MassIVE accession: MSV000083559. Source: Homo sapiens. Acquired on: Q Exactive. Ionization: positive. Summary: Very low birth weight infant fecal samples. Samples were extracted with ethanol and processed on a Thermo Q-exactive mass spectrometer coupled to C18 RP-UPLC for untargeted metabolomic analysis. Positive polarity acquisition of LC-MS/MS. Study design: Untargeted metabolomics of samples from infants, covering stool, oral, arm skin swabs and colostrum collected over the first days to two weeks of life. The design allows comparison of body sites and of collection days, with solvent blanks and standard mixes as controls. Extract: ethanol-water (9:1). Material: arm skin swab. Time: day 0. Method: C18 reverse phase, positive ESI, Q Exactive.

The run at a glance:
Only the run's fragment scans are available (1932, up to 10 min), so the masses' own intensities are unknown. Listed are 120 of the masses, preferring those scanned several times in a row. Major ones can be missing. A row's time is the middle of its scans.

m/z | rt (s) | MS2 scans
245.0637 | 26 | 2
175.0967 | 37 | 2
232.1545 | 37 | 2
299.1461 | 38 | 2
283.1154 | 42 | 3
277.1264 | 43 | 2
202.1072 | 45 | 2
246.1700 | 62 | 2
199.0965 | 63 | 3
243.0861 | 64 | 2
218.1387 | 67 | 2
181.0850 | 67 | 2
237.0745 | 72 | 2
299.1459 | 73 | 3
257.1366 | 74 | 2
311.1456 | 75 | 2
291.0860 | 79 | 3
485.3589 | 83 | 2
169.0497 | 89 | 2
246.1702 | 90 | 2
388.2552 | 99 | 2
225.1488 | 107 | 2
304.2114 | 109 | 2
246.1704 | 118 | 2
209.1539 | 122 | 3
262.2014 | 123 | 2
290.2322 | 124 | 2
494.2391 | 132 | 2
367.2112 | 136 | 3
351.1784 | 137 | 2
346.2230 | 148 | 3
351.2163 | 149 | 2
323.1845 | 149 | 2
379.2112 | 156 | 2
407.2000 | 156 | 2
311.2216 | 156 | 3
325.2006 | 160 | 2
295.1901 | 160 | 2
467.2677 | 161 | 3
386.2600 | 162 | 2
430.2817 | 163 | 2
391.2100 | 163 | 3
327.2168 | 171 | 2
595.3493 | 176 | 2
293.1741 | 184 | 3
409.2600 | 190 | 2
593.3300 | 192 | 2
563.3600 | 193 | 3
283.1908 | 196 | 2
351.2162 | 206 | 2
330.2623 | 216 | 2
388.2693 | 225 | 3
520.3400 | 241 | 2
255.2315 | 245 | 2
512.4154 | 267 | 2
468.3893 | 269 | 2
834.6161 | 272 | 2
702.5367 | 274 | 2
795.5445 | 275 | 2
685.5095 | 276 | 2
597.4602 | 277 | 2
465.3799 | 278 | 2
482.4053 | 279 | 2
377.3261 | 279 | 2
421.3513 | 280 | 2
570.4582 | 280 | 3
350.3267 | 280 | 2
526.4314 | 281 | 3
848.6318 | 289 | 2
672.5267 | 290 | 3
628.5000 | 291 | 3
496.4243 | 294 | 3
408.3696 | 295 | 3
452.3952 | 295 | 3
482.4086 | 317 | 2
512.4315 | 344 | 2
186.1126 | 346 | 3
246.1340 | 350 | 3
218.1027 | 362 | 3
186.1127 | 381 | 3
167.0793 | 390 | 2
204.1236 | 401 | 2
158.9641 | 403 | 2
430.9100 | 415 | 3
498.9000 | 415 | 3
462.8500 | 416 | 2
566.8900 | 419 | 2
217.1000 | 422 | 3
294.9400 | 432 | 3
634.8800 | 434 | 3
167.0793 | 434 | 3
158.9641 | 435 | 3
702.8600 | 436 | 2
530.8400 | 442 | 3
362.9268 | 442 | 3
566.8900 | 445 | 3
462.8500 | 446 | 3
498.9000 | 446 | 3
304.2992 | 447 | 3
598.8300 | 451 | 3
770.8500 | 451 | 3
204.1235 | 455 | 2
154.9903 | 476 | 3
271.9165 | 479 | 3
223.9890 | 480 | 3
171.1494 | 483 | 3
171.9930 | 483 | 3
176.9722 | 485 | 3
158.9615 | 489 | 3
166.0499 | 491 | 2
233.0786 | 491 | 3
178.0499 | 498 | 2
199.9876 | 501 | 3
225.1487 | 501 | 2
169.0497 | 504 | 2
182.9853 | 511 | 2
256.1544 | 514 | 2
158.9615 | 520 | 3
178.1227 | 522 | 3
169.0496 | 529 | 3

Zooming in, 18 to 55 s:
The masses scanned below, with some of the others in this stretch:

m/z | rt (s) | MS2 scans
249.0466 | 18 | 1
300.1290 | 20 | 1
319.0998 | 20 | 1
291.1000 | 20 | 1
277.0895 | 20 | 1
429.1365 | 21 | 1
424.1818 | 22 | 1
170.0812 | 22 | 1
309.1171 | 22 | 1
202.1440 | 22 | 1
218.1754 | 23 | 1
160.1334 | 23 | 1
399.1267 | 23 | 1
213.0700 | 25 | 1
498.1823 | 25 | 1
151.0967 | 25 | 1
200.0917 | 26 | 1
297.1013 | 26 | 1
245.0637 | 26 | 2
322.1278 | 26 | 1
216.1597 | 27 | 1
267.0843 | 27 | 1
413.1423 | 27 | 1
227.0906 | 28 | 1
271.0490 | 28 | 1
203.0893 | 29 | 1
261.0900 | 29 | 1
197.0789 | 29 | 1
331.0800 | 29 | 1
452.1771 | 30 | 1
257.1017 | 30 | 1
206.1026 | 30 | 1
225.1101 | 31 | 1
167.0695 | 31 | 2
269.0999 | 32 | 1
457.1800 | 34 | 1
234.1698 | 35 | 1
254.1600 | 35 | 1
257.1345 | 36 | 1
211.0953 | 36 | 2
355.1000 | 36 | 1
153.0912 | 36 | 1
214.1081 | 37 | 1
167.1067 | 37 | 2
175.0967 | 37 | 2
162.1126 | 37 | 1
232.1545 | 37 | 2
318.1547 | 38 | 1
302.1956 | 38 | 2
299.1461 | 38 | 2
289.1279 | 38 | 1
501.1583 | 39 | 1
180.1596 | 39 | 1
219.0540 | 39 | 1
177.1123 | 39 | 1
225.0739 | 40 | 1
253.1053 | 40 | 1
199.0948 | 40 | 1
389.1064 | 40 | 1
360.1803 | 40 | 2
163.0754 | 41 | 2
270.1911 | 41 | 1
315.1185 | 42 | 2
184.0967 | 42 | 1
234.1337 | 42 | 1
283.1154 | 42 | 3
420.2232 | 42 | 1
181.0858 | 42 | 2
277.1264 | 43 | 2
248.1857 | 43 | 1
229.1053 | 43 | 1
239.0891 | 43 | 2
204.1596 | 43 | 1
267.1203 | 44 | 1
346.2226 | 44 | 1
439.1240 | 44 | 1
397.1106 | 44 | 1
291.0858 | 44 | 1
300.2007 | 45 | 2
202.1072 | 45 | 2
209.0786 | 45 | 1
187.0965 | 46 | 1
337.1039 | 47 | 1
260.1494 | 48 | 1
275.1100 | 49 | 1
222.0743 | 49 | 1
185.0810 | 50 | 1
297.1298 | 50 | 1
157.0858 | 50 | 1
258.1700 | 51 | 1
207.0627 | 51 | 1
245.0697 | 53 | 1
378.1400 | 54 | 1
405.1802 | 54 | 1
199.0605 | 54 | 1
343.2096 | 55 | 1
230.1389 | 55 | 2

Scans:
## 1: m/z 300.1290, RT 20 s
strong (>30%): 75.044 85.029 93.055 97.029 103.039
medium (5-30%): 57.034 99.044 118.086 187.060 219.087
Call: C10H22NO9+; most likely C10H18O9 as [M+NH4]+. No structure assigned. Estimated probability 0.96.
Assigned peaks:
219.087: C9H15O6+
187.060: C8H11O5+
103.039: C4H7O3+ (loss of C6H15NO6)
99.044: C5H7O2+
97.029: C5H5O2+
93.055: C3H9O3+
85.029: C4H5O2+
75.044: C3H7O2+
57.034: C3H5O+

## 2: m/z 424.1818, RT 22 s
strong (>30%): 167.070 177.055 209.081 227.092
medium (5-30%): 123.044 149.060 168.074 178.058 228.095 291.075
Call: Composition C17H30NO11+; not identified further. Estimated probability 1.00.
Assigned peaks:
291.075: C14H13NO6+•
227.092: C11H15O5+ (loss of C6H15NO6)
209.081: C11H13O4+
177.055: C10H9O3+
167.070: C9H11O3+
149.060: C9H9O2+
123.044: C7H7O2+

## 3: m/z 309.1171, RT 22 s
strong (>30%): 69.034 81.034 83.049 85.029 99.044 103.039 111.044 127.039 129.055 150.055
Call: Composition C12H21O9+; not identified further. Estimated probability 0.98.
Assigned peaks:
129.055: C6H9O3+ (loss of C6H12O6)
127.039: C6H7O3+ (loss of C6H14O6)
111.044: C6H7O2+ (loss of C6H14O7)
103.039: C4H7O3+
99.044: C5H7O2+
85.029: C4H5O2+
83.049: C5H7O+
81.034: C5H5O+
69.034: C4H5O+

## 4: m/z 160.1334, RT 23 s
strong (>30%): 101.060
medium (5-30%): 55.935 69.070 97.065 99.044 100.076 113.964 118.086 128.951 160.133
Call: Composition C8H18NO2+; not identified further. Estimated probability 1.00.
Assigned peaks:
160.133: C8H18NO2+ (precursor)
118.086: C5H12NO2+ (loss of C3H6)
101.060: C5H9O2+ (loss of C3H9N)
100.076: C5H10NO+ (loss of C3H8O)
97.065: C6H9O+
69.070: C5H9+ (loss of C3H9NO2)

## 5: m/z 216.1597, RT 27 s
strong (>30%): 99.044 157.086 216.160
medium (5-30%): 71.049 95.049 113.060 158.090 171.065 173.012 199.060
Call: Composition C11H22NO3+; not identified further. Estimated probability 0.99.
Assigned peaks:
216.160: C11H22NO3+ (precursor)
157.086: C8H13O3+ (loss of C3H9N)
113.060: C6H9O2+ (loss of C5H13NO)
99.044: C5H7O2+ (loss of C6H15NO)
95.049: C6H7O+
71.049: C4H7O+ (loss of C7H15NO2)

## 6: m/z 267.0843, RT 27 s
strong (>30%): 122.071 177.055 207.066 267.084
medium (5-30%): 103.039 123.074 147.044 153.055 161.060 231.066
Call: Composition C11H16NaO6+; not identified further. Another ion of the same compound would help confirm this. Estimated probability 0.94.
Assigned peaks:
267.084: C11H16NaO6+ (precursor)
207.066: C11H11O4+
177.055: C10H9O3+
161.060: C10H9O2+
153.055: C8H9O3+ (loss of C3H7NaO3)
147.044: C9H7O2+
103.039: C4H7O3+ (loss of C7H9NaO3)

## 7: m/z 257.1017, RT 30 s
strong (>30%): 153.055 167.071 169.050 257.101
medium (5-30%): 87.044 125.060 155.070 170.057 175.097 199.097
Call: Best ion formula, uncertain: C12H17O6+. Estimated probability 0.56.
Assigned peaks:
257.101: C12H17O6+ (precursor)
199.097: C10H15O4+ (loss of C2H2O2)
175.097: C8H15O4+ (loss of C4H2O2)
170.057: C8H10O4+•
169.050: C8H9O4+ (loss of C4H8O2)
167.071: C9H11O3+ (loss of C3H6O3)
155.070: C8H11O3+ (loss of C4H6O3)
153.055: C8H9O3+ (loss of C4H8O3)
125.060: C7H9O2+ (loss of C5H8O4)
87.044: C4H7O2+ (loss of C8H10O4)

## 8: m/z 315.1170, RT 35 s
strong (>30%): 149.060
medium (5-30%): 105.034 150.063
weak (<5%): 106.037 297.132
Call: Best ion formula, uncertain: C11H20N2NaO7+. Another ion of the same compound would help confirm this. Estimated probability 0.59.
Assigned peaks:
149.060: C9H9O2+
105.034: C7H5O+

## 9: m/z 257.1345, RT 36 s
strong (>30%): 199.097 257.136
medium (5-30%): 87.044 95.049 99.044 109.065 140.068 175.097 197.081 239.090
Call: By mass alone: 87.044 C4H7O2+.

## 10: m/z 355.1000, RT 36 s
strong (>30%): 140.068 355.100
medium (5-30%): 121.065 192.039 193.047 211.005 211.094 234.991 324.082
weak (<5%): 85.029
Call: C14H20NaO9+; most likely C14H20O9 as [M+Na]+. No structure assigned. Estimated probability 0.79.
Assigned peaks:
355.100: C14H20NaO9+ (precursor)
324.082: C13H17NaO8+•
211.094: C9H16NaO4+ (loss of C5H4O5)
193.047: C8H10NaO4+ (loss of C6H10O5)
192.039: C8H9NaO4+•
121.065: C8H9O+
85.029: C4H5O2+
Possible structures for C14H20O9 [M+Na]+ (probability):
Leonuriside A, COc1cc(O)cc(OC)c1OC1OC(CO)C(O)C(O)C1O: 0.08
Koaburaside, COc1cc(OC2OC(CO)C(O)C(O)C2O)cc(OC)c1O: 0.05
not listed: 0.87

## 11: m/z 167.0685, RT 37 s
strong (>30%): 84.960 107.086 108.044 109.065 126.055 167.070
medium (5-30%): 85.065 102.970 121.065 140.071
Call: By mass alone: 107.086 C8H11+.

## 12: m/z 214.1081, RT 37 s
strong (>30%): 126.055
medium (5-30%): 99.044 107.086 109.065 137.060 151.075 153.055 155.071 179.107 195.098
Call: Best ion formula, uncertain: C10H16NO4+. This scan alone may not settle the call. Estimated probability 0.87.
Assigned peaks:
155.071: C8H11O3+ (loss of C2H5NO)
153.055: C8H9O3+ (loss of C2H7NO)
151.075: C9H11O2+ (loss of CH5NO2)
137.060: C8H9O2+ (loss of C2H7NO2)
126.055: C6H8NO2+ (loss of C4H8O2)
109.065: C7H9O+ (loss of C3H7NO3)
107.086: C8H11+ (loss of C2H5NO4)
99.044: C5H7O2+ (loss of C5H9NO2)

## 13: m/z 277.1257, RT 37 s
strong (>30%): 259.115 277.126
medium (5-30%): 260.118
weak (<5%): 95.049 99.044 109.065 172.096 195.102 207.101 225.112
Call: C10H22NaO7+; most likely C10H22O7 as [M+Na]+. No structure assigned. This scan alone may not settle the call. Estimated probability 0.71.
Assigned peaks:
277.126: C10H22NaO7+ (precursor)
259.115: C10H20NaO6+ (loss of H2O)
95.049: C6H7O+

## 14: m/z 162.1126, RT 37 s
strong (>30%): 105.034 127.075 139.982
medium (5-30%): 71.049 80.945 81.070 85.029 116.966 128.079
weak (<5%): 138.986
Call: C7H16NO3+; most likely C7H12O3 as [M+NH4]+. No structure assigned. Some main peaks are unassigned, so the spectrum may be mixed.

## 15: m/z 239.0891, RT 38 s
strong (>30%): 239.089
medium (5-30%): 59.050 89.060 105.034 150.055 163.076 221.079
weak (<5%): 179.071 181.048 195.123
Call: Best ion formula, uncertain: C10H16NaO5+. This scan alone may not settle the call. Estimated probability 0.76.
Assigned peaks:
239.089: C10H16NaO5+ (precursor)
221.079: C10H14NaO4+ (loss of H2O)
181.048: C7H10NaO4+ (loss of C3H6O)
179.071: C10H11O3+
163.076: C10H11O2+
105.034: C7H5O+
89.060: C4H9O2+ (loss of C6H7NaO3)
59.050: C3H7O+ (loss of C7H9NaO4)

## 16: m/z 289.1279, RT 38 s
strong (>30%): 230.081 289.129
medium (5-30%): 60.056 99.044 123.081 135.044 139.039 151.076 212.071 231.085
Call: Best ion formula, uncertain: C14H17N4O3+. This scan alone may not settle the call. Estimated probability 0.66.
Assigned peaks:
289.129: C14H17N4O3+ (precursor)
230.081: C13H12NO3+ (loss of CH5N3)
212.071: C13H10NO2+ (loss of CH7N3O)
151.076: C9H11O2+ (loss of C5H6N4O)
139.039: C7H7O3+ (loss of C7H10N4)
135.044: C8H7O2+ (loss of C6H10N4O)
99.044: C5H7O2+ (loss of C9H10N4O)
Possible structures for C14H16N4O3 [M+H]+ (probability):
Piromidic acid, CCn1cc(C(=O)O)c(=O)c2cnc(N3CCCC3)nc21: 0.22
not listed: 0.78

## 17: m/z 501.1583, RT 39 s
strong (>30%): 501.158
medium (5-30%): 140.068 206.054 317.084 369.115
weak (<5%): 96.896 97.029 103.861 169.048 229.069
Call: C20H30NaO13+; most likely C20H30O13 as [M+Na]+. No structure assigned. This scan alone may not settle the call. Estimated probability 0.92.
Assigned peaks:
501.158: C20H30NaO13+ (precursor)
369.115: C15H22NaO9+ (loss of C5H8O4)
317.084: C11H18NaO9+ (loss of C9H12O4)
229.069: C8H14NaO6+
206.054: C9H11NaO4+•
169.048: C6H10NaO4+
97.029: C5H5O2+

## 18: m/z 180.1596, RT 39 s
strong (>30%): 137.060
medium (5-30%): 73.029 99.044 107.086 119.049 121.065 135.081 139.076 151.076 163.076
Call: No confident match or formula.

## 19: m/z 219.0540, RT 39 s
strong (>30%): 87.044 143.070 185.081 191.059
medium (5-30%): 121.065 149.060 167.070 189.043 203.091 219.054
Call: Probably not a sample metabolite as such: calcium adduct ion, CaC7H15O5+. This scan alone may not settle the call. Estimated probability 0.95.

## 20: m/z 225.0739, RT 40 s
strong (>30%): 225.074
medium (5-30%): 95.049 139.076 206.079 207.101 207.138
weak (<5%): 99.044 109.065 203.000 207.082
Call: Best ion formula, uncertain: C9H14NaO5+. This scan alone may not settle the call.

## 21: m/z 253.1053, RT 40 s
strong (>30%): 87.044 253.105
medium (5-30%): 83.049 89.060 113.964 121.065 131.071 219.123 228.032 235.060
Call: Best ion formula, uncertain: C11H18NaO5+. Estimated probability 0.61.
Assigned peaks:
253.105: C11H18NaO5+ (precursor)
131.071: C6H11O3+ (loss of C5H7NaO2)
121.065: C8H9O+
89.060: C4H9O2+ (loss of C7H9NaO3)
87.044: C4H7O2+ (loss of C7H11NaO3)
83.049: C5H7O+ (loss of C6H11NaO4)
Possible structures for C11H18O5 [M+Na]+ (probability):
2-[2-(2-prop-2-ynoxyethoxy)ethoxy]ethyl acetate, C#CCOCCOCCOCCOC(C)=O: 0.16
not listed: 0.84

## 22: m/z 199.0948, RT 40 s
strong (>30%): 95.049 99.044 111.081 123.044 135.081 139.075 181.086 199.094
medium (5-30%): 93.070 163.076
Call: By mass alone: 93.070 C7H9+.

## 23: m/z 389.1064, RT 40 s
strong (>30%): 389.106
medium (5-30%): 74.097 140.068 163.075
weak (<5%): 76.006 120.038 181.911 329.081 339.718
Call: Composition C14H22NaO11+; not identified further. Another ion of the same compound would help confirm this.

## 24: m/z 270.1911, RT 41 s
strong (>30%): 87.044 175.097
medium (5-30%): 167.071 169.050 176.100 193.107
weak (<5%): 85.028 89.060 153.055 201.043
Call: Best ion formula, uncertain: C11H28NO6+. Estimated probability 0.65.
Assigned peaks:
193.107: C8H17O5+
175.097: C8H15O4+
87.044: C4H7O2+

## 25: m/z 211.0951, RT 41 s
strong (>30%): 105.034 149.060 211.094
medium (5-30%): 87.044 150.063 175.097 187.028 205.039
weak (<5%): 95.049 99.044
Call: Best ion formula, uncertain: C11H15O4+. This scan alone may not settle the call. Estimated probability 0.57.
Assigned peaks:
211.094: C11H15O4+ (precursor)
149.060: C9H9O2+ (loss of C2H6O2)
105.034: C7H5O+ (loss of C4H10O3)
99.044: C5H7O2+ (loss of C6H8O2)
95.049: C6H7O+ (loss of C5H8O3)
87.044: C4H7O2+ (loss of C7H8O2)

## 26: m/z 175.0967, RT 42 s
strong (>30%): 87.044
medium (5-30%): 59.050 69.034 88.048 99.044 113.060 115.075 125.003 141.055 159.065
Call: C8H15O4+; most likely C8H14O4 as [M+H]+. No structure assigned. Estimated probability 0.84.
Assigned peaks:
159.065: C7H11O4+ (loss of CH4)
141.055: C7H9O3+
115.075: C6H11O2+ (loss of C2H4O2)
113.060: C6H9O2+ (loss of C2H6O2)
99.044: C5H7O2+ (loss of C3H8O2)
87.044: C4H7O2+ (loss of C4H8O2)
69.034: C4H5O+ (loss of C4H10O3)
59.050: C3H7O+ (loss of C5H8O3)

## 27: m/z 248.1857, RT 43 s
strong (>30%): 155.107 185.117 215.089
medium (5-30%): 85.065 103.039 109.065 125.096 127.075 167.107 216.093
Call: Best ion formula, uncertain: C12H26NO4+. Estimated probability 0.62.
Assigned peaks:
185.117: C10H17O3+
167.107: C10H15O2+
155.107: C9H15O2+
127.075: C7H11O2+
125.096: C8H13O+
109.065: C7H9O+
103.039: C4H7O3+ (loss of C8H19NO)
85.065: C5H9O+ (loss of C7H17NO3)

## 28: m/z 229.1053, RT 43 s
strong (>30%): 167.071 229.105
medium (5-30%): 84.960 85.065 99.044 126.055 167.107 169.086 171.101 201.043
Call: Composition C9H18NaO5+; not identified further. This scan alone may not settle the call.

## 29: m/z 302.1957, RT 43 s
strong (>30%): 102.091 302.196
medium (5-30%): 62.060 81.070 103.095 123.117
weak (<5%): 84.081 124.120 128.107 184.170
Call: [M+H]+ of C15H27NO5; best candidate, uncertain: CC1(C)CC(OC(=O)CCC(=O)O)CC(C)(C)N1CCO. Estimated probability 0.66.
Assigned peaks:
302.196: C15H28NO5+ (precursor)
123.117: C9H15+ (loss of C6H13NO5)
102.091: C5H12NO+
81.070: C6H9+
62.060: C2H8NO+
Possible structures for C15H27NO5 [M+H]+ (probability):
CC1(C)CC(OC(=O)CCC(=O)O)CC(C)(C)N1CCO: 0.66
CC1(C)CC(O)CC(C)(C)N1CCOC(=O)CCC(=O)O: 0.05
CCON1C(C)(C)CC(OC(=O)CCC(=O)O)CC1(C)C: 0.04
CC(O)N1C(C)(C)CC(OC(=O)CCC(=O)O)CC1(C)C: 0.03
not listed: 0.22

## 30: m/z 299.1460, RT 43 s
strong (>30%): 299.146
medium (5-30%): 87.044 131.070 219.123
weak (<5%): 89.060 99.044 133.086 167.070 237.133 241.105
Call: Best ion formula, uncertain: C13H24NaO6+. This scan alone may not settle the call. Estimated probability 0.81.
Assigned peaks:
299.146: C13H24NaO6+ (precursor)
241.105: C10H18NaO5+ (loss of C3H6O)
237.133: C10H21O6+ (loss of C3H3Na)
219.123: C10H19O5+ (loss of C3H5NaO)
133.086: C6H13O3+ (loss of C7H11NaO3)
131.070: C6H11O3+ (loss of C7H13NaO3)
99.044: C5H7O2+
89.060: C4H9O2+
87.044: C4H7O2+

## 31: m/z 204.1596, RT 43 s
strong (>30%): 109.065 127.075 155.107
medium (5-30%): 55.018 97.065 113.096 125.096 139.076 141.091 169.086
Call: C10H22NO3+; most likely C10H18O3 as [M+NH4]+. No structure assigned. Estimated probability 0.78.
Assigned peaks:
155.107: C9H15O2+
141.091: C8H13O2+
127.075: C7H11O2+
125.096: C8H13O+
113.096: C7H13O+ (loss of C3H9NO2)
109.065: C7H9O+
97.065: C6H9O+
55.018: C3H3O+

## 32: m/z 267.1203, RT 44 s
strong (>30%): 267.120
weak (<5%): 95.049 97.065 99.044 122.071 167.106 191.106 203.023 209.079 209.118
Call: C12H20NaO5+; most likely C12H20O5 as [M+Na]+. No structure assigned. This scan alone may not settle the call. Estimated probability 0.74.
Assigned peaks:
267.120: C12H20NaO5+ (precursor)
209.118: C12H17O3+
209.079: C9H14NaO4+ (loss of C3H6O)
191.106: C12H15O2+
167.106: C10H15O2+ (loss of C2H5NaO3)
99.044: C5H7O2+ (loss of C7H13NaO3)
97.065: C6H9O+ (loss of C6H11NaO4)
95.049: C6H7O+ (loss of C6H13NaO4)

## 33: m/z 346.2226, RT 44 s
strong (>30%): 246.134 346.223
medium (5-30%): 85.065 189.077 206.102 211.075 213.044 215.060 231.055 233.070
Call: C17H32NO6+; most likely C17H31NO6 as [M+H]+. No structure assigned. This scan alone may not settle the call. Estimated probability 0.83.
Assigned peaks:
346.223: C17H32NO6+ (precursor)
246.134: C11H20NO5+ (loss of C6H12O)
206.102: C8H16NO5+ (loss of C9H16O)
189.077: C8H13O5+ (loss of C9H19NO)
85.065: C5H9O+
Possible structures for C17H31NO6 [M+H]+ (probability):
CC1(C)CC(O)CC(C)(C)N1CCOC(=O)CCC(=O)OCCO (in silico): 0.12
COC(=O)CC(OCCN1C(C)(C)CC(O)CC1(C)C)C(=O)OC: 0.10
COC(=O)CC(C(=O)OC)C(O)CN1C(C)(C)CC(O)CC1(C)C: 0.03
not listed: 0.75

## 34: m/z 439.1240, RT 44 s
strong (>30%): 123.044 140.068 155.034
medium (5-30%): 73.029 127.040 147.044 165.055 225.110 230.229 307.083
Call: C20H23O11+; most likely C20H22O11 as [M+H]+. No structure assigned. Estimated probability 0.92.
Assigned peaks:
307.083: C15H15O7+ (loss of C5H8O4)
165.055: C9H9O3+
155.034: C7H7O4+
147.044: C9H7O2+
127.040: C6H7O3+
123.044: C7H7O2+
73.029: C3H5O2+
Possible structures for C20H22O11 [M+H]+ (probability):
Oc1ccc(C2Oc3c(c(O)cc(O)c3OC3OCC(O)C(O)C3O)CC2O)cc1O (in silico): 0.19
not listed: 0.81

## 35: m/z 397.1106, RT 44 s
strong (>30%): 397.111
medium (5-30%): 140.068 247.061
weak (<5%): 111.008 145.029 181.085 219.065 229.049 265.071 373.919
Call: Composition C16H22NaO10+; not identified further. Estimated probability 0.92.
Assigned peaks:
397.111: C16H22NaO10+ (precursor)
265.071: C13H13O6+
247.061: C13H11O5+
229.049: C13H9O4+
219.065: C12H11O4+
181.085: C8H14NaO3+
145.029: C9H5O2+
111.008: C5H3O3+

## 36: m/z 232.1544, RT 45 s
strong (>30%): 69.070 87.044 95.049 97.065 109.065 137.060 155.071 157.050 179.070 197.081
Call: Best ion formula, uncertain: C11H22NO4+. Estimated probability 0.87.
Assigned peaks:
155.071: C8H11O3+
137.060: C8H9O2+
109.065: C7H9O+
97.065: C6H9O+ (loss of C5H13NO3)
95.049: C6H7O+
87.044: C4H7O2+ (loss of C7H15NO2)
69.070: C5H9+ (loss of C6H13NO4)

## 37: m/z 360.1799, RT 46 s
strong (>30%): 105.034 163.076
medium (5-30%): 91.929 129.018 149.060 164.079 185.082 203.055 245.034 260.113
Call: C20H26NO5+; most likely C20H22O5 as [M+NH4]+. No structure assigned. Estimated probability 0.74.
Assigned peaks:
185.082: C9H13O4+ (loss of C11H13NO)
163.076: C10H11O2+ (loss of C10H15NO3)
149.060: C9H9O2+
129.018: C5H5O4+
105.034: C7H5O+
Possible structures for C20H22O5 [M+NH4]+ (probability):
Di(propylene glycol) dibenzoate, CC(COCC(C)OC(=O)c1ccccc1)OC(=O)c1ccccc1: 0.17
2-(2-benzoyloxypropoxy)propyl benzoate, CC(COC(=O)c1ccccc1)OCC(C)OC(=O)c1ccccc1: 0.12
3-(3-benzoyloxypropoxy)propyl benzoate, O=C(OCCCOCCCOC(=O)c1ccccc1)c1ccccc1: 0.09
2-(1-benzoyloxypropan-2-yloxy)propyl benzoate, CC(COC(=O)c1ccccc1)OC(C)COC(=O)c1ccccc1: 0.06
1-(1-benzoyloxypropoxy)propyl benzoate, CCC(OC(=O)c1ccccc1)OC(CC)OC(=O)c1ccccc1: 0.04
not listed: 0.52

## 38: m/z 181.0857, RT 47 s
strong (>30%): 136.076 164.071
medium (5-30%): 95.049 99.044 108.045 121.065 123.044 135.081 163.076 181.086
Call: Composition C10H13O3+; not identified further. This scan alone may not settle the call. Some main peaks are unassigned, so the spectrum may be mixed.

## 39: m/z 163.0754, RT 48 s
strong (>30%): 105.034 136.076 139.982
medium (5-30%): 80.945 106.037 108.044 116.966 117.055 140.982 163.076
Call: Composition C10H11O2+; not identified further. Some main peaks are unassigned, so the spectrum may be mixed.

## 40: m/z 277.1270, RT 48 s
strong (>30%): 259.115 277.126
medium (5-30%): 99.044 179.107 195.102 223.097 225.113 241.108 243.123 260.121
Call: Best ion formula, uncertain: C10H22NaO7+. This scan alone may not settle the call. Estimated probability 0.67.
Assigned peaks:
277.126: C10H22NaO7+ (precursor)
259.115: C10H20NaO6+ (loss of H2O)
99.044: C5H7O2+

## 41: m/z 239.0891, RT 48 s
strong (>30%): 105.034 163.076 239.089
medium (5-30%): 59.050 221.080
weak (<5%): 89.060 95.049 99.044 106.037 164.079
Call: Best ion formula, uncertain: C10H16NaO5+. This scan alone may not settle the call. Estimated probability 0.80.
Assigned peaks:
239.089: C10H16NaO5+ (precursor)
221.080: C10H14NaO4+ (loss of H2O)
163.076: C10H11O2+
105.034: C7H5O+
99.044: C5H7O2+ (loss of C5H9NaO3)
95.049: C6H7O+ (loss of C4H9NaO4)
89.060: C4H9O2+ (loss of C6H7NaO3)
59.050: C3H7O+ (loss of C7H9NaO4)

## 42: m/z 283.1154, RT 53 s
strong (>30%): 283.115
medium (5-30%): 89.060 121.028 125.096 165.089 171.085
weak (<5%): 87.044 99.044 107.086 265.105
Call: Best ion formula, uncertain: C12H20NaO6+. Estimated probability 0.58.
Assigned peaks:
283.115: C12H20NaO6+ (precursor)
265.105: C12H18NaO5+ (loss of H2O)
165.089: C8H14NaO2+ (loss of C4H6O4)
125.096: C8H13O+ (loss of C4H7NaO5)
121.028: C7H5O2+
107.086: C8H11+ (loss of C4H9NaO6)
99.044: C5H7O2+ (loss of C7H13NaO4)
89.060: C4H9O2+ (loss of C8H11NaO4)
87.044: C4H7O2+ (loss of C8H13NaO4)

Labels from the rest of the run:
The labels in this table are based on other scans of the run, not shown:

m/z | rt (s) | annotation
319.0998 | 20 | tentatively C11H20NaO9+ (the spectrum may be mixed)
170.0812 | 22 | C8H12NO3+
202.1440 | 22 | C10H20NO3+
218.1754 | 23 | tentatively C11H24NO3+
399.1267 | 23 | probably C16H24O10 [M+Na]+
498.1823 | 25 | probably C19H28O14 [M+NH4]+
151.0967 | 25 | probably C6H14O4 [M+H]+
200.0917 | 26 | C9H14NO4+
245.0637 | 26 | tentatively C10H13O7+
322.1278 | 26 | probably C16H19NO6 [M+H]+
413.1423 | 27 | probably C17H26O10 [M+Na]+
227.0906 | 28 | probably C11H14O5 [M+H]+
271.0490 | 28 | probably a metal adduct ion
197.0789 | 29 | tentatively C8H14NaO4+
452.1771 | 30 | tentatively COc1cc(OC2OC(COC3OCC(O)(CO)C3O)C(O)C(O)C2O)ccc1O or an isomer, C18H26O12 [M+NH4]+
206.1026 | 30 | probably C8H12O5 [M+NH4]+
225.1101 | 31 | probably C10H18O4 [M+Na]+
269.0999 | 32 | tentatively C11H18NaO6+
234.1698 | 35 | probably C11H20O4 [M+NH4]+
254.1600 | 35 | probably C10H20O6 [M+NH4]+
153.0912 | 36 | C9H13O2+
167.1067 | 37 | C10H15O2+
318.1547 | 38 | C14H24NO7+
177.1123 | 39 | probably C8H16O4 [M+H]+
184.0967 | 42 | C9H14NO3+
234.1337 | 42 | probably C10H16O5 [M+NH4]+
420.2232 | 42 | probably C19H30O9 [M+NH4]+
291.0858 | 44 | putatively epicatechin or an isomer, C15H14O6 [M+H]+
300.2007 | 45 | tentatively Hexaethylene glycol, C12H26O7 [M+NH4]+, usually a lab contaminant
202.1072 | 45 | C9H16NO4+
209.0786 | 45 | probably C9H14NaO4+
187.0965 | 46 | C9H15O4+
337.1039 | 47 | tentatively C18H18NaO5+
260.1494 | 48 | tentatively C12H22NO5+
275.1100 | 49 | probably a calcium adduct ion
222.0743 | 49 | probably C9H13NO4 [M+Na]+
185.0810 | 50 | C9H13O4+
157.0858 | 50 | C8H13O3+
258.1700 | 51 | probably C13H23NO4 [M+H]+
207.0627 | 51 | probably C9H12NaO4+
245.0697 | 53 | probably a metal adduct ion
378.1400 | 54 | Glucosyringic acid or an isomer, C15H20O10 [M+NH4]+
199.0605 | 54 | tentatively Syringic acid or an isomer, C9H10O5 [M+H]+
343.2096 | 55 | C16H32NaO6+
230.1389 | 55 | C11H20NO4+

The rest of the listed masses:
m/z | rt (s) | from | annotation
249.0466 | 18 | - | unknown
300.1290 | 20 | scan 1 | probably C10H18O9 [M+NH4]+
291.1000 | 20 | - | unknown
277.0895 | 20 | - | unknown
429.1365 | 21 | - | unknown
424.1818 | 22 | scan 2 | C17H30NO11+
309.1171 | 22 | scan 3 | C12H21O9+
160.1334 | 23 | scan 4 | C8H18NO2+
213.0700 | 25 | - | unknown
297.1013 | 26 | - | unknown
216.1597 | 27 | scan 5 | C11H22NO3+
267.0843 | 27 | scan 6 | probably C11H16NaO6+
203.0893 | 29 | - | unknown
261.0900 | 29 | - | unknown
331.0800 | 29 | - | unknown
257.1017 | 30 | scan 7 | tentatively C12H17O6+
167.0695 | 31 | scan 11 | unknown
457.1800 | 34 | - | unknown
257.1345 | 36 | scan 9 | unknown
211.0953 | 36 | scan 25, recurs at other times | tentatively C11H15O4+ (perhaps background, or a peak's tail)
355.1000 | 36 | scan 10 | probably C14H20O9 [M+Na]+
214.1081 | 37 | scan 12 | tentatively C10H16NO4+
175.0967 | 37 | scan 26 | probably C8H14O4 [M+H]+
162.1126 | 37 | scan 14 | probably C7H12O3 [M+NH4]+ (the spectrum may be mixed)
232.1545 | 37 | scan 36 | tentatively C11H22NO4+
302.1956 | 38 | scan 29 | tentatively CC1(C)CC(OC(=O)CCC(=O)O)CC(C)(C)N1CCO, C15H27NO5 [M+H]+, usually a lab contaminant
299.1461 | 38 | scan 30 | tentatively C13H24NaO6+
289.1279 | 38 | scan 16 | tentatively C14H17N4O3+
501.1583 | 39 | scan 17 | probably C20H30O13 [M+Na]+
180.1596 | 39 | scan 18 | unknown
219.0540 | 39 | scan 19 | probably a calcium adduct ion
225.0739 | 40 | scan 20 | tentatively C9H14NaO5+
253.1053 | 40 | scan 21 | tentatively C11H18NaO5+
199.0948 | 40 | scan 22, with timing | probably [M+Na]+ of the molecule that gives 177.1123 (C8H16O4)
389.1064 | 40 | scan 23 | probably C14H22NaO11+
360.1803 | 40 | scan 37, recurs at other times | probably C20H22O5 [M+NH4]+ (perhaps background, or a peak's tail)
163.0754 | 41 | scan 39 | probably C10H11O2+ (the spectrum may be mixed)
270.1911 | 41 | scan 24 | tentatively C11H28NO6+
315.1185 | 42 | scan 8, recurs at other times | tentatively C11H20N2NaO7+ (perhaps background, or a peak's tail)
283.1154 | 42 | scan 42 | tentatively C12H20NaO6+
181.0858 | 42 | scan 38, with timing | probably [M+H-2H2O]+ of the molecule that gives 234.1337 (C10H16O5)
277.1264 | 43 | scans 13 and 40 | probably C10H22O7 [M+Na]+
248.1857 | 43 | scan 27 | tentatively C12H26NO4+
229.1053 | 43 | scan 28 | probably C9H18NaO5+
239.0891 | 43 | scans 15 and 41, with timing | probably [M+Na]+ of the molecule that gives 234.1337 (C10H16O5)
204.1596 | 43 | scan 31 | probably C10H18O3 [M+NH4]+
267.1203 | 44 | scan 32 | probably C12H20O5 [M+Na]+
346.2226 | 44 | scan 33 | probably C17H31NO6 [M+H]+
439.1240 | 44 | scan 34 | probably C20H22O11 [M+H]+
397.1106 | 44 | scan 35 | C16H22NaO10+
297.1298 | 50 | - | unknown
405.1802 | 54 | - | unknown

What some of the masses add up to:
- At 39 s, 2 masses probably come from one molecule, C8H16O4: 177.1123 [M+H]+ and 199.0948 [M+Na]+.
- At 42 s, 3 masses probably come from one molecule, C10H16O5: 234.1337 [M+NH4]+, 239.0891 [M+Na]+ and 181.0858 [M+H-2H2O]+.